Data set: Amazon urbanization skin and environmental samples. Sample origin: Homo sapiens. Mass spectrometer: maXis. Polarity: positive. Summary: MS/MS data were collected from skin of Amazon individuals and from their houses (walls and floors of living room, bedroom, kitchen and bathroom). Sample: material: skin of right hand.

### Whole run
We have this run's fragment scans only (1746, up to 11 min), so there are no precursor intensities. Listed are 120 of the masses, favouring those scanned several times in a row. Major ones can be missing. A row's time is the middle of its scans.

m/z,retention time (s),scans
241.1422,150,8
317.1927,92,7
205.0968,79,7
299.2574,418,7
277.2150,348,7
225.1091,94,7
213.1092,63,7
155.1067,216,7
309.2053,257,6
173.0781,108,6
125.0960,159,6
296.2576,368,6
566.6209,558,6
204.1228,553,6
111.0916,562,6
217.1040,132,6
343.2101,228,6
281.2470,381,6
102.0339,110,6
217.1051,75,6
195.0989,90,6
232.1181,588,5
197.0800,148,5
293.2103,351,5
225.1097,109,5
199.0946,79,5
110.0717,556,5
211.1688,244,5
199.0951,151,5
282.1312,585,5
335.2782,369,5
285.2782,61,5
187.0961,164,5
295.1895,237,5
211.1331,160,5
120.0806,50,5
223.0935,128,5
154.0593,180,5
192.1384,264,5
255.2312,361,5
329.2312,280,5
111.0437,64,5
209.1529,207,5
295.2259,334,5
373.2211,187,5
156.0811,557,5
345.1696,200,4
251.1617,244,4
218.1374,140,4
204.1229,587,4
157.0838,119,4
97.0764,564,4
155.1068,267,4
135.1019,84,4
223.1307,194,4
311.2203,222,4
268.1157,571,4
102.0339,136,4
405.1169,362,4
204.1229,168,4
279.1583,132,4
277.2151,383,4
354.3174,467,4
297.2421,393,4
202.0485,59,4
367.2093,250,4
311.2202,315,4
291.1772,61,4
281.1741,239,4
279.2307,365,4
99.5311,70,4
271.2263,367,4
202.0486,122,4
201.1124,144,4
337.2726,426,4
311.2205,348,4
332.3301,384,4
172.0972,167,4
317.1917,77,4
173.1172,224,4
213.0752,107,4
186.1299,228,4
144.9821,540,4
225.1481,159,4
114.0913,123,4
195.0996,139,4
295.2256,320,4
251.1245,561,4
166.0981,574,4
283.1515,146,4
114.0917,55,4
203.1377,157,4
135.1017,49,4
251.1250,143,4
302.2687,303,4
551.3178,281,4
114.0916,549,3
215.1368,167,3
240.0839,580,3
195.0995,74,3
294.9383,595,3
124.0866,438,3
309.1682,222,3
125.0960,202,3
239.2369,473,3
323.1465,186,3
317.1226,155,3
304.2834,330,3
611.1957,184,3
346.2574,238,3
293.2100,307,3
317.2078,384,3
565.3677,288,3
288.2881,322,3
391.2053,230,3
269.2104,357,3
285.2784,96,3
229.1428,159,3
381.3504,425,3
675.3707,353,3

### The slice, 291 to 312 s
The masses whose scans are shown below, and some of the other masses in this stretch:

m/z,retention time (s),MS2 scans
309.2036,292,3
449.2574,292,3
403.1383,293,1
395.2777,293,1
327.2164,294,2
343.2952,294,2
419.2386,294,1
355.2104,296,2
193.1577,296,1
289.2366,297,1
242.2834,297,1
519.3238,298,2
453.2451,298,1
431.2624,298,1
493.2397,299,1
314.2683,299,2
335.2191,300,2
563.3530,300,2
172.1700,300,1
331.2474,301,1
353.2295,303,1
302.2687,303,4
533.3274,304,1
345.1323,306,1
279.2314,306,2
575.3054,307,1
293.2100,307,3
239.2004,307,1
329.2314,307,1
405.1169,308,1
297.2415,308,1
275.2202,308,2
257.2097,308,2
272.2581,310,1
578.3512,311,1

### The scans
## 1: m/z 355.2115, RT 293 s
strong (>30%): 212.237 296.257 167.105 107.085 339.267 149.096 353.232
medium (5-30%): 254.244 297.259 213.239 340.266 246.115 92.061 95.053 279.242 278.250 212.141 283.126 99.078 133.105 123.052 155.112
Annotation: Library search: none. Formula: undetermined. Fragments with one fitting formula: 107.085 C8H11+.

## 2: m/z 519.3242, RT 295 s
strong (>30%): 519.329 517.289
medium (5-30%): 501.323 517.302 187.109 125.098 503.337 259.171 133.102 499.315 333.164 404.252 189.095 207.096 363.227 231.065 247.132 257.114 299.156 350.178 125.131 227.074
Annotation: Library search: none. Formula: undetermined. Fragments with one fitting formula: 133.102 C10H13+.

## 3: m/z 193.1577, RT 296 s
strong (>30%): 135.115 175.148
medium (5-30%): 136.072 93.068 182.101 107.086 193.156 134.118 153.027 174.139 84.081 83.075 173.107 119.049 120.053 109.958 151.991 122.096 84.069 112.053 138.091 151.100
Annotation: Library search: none. Formula: undetermined. Neutral losses: H2O to 175.148. Fragments with one fitting formula: 122.096 C8H12N+, 107.086 C8H11+.

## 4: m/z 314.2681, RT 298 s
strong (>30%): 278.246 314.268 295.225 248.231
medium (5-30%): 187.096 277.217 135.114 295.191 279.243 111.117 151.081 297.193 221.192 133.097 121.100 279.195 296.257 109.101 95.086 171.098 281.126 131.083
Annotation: Ion formula probably C18H36NO3+. Much of the strong signal is not assigned to this ion.

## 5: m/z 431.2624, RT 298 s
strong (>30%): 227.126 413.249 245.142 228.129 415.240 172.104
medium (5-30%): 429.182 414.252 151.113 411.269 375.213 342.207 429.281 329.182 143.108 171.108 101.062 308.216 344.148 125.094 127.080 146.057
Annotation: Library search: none. Formula: undetermined. Fragments with one fitting formula: 143.108 C8H15O2+.

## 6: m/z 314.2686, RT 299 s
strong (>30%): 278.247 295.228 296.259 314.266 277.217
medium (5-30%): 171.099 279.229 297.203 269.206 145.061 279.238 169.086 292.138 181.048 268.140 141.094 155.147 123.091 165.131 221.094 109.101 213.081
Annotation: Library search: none. Formula candidates: C18H36NO3+ 0.33. Neutral losses: H2O to 296.259, 2 H2O to 278.247. Fragments with one fitting formula: 109.101 C8H13+.

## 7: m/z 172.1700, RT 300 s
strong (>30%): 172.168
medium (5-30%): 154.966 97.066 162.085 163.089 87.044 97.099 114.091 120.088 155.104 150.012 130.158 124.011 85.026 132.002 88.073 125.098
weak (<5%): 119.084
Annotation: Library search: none. Formula: undetermined.

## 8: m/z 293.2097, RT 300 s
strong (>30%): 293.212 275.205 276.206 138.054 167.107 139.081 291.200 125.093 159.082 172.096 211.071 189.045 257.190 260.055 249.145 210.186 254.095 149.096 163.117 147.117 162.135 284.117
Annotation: Ion formula probably C18H29O3+. A better scan would help confirm this. Much of the strong signal is not assigned to this ion.

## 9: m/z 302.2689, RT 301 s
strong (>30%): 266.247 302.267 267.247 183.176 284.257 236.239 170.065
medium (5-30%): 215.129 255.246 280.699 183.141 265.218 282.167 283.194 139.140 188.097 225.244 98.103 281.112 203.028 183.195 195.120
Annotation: Composition C17H36NO3+; not identified further. Much of the strong signal is not assigned to this ion.

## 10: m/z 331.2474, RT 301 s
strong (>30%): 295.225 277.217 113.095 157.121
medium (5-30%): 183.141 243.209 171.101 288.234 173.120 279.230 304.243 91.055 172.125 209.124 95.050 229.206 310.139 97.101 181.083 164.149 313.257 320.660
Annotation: Ion formula probably C18H35O5+. Much of the strong signal is not assigned to this ion.

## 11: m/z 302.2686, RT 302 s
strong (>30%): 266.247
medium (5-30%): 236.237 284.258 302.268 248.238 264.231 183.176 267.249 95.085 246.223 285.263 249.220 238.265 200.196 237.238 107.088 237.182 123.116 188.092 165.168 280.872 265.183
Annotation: A weak lead: SPB 17:1;O3, C17H35NO3, [M+H]+. (p = 0.64).
Peaks:
  95.085: C7H11+
  123.116: C9H15+
  236.237: C16H30N+
  248.238: C17H30N+ (3 H2O lost)
  249.220: C17H29O+ (2 H2O + NH3 lost)
  266.247: C17H32NO+ (2 H2O lost)
  284.258: C17H34NO2+ (H2O lost)
  302.268: C17H36NO3+ (precursor)

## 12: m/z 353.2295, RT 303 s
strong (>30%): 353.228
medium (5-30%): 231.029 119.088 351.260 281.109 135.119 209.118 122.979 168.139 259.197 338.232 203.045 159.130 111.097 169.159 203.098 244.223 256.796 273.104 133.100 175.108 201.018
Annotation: Ion formula probably C18H34NaO5+. This ion alone may not settle the call. Much of the strong signal is not assigned to this ion.

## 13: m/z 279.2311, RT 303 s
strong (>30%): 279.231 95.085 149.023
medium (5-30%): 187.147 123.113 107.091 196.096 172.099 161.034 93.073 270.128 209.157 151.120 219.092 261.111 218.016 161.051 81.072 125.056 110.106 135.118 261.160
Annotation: Ion formula probably C18H31O2+. Much of the strong signal is not assigned to this ion.

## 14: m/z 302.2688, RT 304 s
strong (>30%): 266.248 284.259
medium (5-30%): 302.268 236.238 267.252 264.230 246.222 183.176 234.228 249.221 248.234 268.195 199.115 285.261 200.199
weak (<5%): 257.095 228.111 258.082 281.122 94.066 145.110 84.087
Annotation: Ion formula probably C17H36NO3+. A better scan would help confirm this. (p = 0.88).
Peaks:
  236.238: C16H30N+
  249.221: C17H29O+ (2 H2O + NH3 lost)
  266.248: C17H32NO+ (2 H2O lost)
  284.259: C17H34NO2+ (H2O lost)
  302.268: C17H36NO3+ (precursor)
Ranked candidates for C17H35NO3 [M+H]+:
  2-(hydroxymethyl)-6-undecylpiperidine-3,4-diol, CCCCCCCCCCCC1CC(O)C(O)C(CO)N1: 0.05
  2-dodecyl-5-(hydroxymethyl)pyrrolidine-3,4-diol, CCCCCCCCCCCCC1NC(CO)C(O)C1O: 0.05
  something else: 0.90

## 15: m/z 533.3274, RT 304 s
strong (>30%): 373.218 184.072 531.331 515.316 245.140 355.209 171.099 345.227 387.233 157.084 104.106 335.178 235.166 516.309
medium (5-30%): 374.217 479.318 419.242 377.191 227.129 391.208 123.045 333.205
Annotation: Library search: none. Formula: undetermined. Neutral losses: H2O to 515.316. Fragments with one fitting formula: 123.045 C7H7O2+.

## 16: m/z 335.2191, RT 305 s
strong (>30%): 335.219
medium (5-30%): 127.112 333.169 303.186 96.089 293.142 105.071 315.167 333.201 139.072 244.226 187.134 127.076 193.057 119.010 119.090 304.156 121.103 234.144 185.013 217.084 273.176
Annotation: Ion formula probably C18H32NaO4+. Much of the strong signal is not assigned to this ion.

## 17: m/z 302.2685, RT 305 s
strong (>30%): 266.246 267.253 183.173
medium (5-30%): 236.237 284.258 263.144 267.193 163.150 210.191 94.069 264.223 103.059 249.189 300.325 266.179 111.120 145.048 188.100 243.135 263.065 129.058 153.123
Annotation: Ion formula probably C17H36NO3+. A better scan would help confirm this. Much of the strong signal is not assigned to this ion.

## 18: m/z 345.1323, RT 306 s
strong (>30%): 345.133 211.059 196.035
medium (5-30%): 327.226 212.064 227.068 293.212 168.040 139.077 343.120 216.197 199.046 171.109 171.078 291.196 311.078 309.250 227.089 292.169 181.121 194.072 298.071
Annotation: Ion formula probably C19H21O6+.

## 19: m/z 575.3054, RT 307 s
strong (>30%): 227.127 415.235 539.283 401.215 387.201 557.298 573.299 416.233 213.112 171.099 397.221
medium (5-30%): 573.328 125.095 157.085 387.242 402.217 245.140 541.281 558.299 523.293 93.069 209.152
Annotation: Ion formula probably C28H47O12+. This spectrum alone may not be enough to confirm it.

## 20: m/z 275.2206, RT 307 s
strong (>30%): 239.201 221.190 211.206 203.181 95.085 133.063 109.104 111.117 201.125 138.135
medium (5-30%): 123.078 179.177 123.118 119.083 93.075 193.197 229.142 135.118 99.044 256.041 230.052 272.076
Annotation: Ion formula probably C15H31O4+. This ion alone may not settle the call.

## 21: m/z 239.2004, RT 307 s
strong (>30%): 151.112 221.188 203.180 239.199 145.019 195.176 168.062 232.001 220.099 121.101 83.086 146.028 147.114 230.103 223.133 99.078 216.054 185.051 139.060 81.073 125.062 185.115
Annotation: Composition C15H27O2+; not identified further. Much of the strong signal is not assigned to this ion.

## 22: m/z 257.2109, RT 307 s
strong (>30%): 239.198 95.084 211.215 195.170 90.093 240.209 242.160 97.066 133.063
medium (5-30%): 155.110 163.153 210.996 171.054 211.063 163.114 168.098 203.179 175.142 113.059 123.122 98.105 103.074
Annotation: Composition C15H29O3+; not identified further. Much of the strong signal is not assigned to this ion.

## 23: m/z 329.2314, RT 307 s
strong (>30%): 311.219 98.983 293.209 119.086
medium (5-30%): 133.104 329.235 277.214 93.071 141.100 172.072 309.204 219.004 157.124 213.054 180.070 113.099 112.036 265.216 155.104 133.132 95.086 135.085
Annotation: Ion formula probably C18H33O5+. Much of the strong signal is not assigned to this ion.

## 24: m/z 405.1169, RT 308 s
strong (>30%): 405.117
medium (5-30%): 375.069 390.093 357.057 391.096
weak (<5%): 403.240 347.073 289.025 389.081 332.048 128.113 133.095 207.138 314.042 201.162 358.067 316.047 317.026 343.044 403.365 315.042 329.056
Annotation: Ion C20H21O9+, likely [M+H]+ of C20H20O9; structure open.

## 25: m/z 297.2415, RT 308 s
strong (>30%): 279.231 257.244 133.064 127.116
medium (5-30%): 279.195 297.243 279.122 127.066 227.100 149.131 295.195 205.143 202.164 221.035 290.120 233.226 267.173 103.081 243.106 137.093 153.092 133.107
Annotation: Ion formula probably C18H33O3+. Much of the strong signal is not assigned to this ion.

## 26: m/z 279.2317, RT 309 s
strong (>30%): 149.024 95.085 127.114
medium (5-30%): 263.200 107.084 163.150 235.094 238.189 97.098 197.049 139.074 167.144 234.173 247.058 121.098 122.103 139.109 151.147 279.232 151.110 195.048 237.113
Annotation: Ion formula probably C18H31O2+. Much of the strong signal is not assigned to this ion.

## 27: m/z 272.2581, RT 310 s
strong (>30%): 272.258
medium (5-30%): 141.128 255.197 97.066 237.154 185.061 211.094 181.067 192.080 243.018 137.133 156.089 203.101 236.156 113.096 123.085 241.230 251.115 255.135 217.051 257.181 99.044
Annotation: Ion formula probably C16H34NO2+.

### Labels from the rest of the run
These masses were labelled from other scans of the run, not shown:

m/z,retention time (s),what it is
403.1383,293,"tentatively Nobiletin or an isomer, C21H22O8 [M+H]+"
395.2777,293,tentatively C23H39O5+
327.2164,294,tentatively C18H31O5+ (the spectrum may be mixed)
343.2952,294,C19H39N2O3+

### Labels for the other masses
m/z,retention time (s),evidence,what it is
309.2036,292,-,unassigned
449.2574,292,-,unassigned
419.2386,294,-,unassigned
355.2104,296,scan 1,unassigned
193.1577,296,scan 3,unassigned
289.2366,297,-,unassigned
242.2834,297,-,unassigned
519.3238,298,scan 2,unassigned
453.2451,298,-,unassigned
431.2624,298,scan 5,unassigned
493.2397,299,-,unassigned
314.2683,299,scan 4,tentatively C18H36NO3+ (the spectrum may be mixed)
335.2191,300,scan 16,tentatively C18H32NaO4+ (the spectrum may be mixed)
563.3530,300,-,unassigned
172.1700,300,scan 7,unassigned
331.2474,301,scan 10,tentatively C18H35O5+ (the spectrum may be mixed)
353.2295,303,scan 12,tentatively C18H34NaO5+ (the spectrum may be mixed)
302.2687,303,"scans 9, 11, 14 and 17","tentatively SPB 17:1;O3, C17H35NO3 [M+H]+"
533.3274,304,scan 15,unassigned
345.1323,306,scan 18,tentatively C19H21O6+
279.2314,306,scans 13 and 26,tentatively C18H31O2+ (the spectrum may be mixed)
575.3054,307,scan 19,tentatively C28H47O12+
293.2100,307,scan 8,tentatively C18H29O3+ (the spectrum may be mixed)
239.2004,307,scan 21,probably C15H27O2+ (the spectrum may be mixed)
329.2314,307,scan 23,tentatively C18H33O5+ (the spectrum may be mixed)
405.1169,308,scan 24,probably C20H20O9 [M+H]+
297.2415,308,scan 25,tentatively C18H33O3+ (the spectrum may be mixed)
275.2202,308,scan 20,tentatively C15H31O4+
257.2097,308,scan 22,probably C15H29O3+ (the spectrum may be mixed)
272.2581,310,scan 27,tentatively C16H34NO2+
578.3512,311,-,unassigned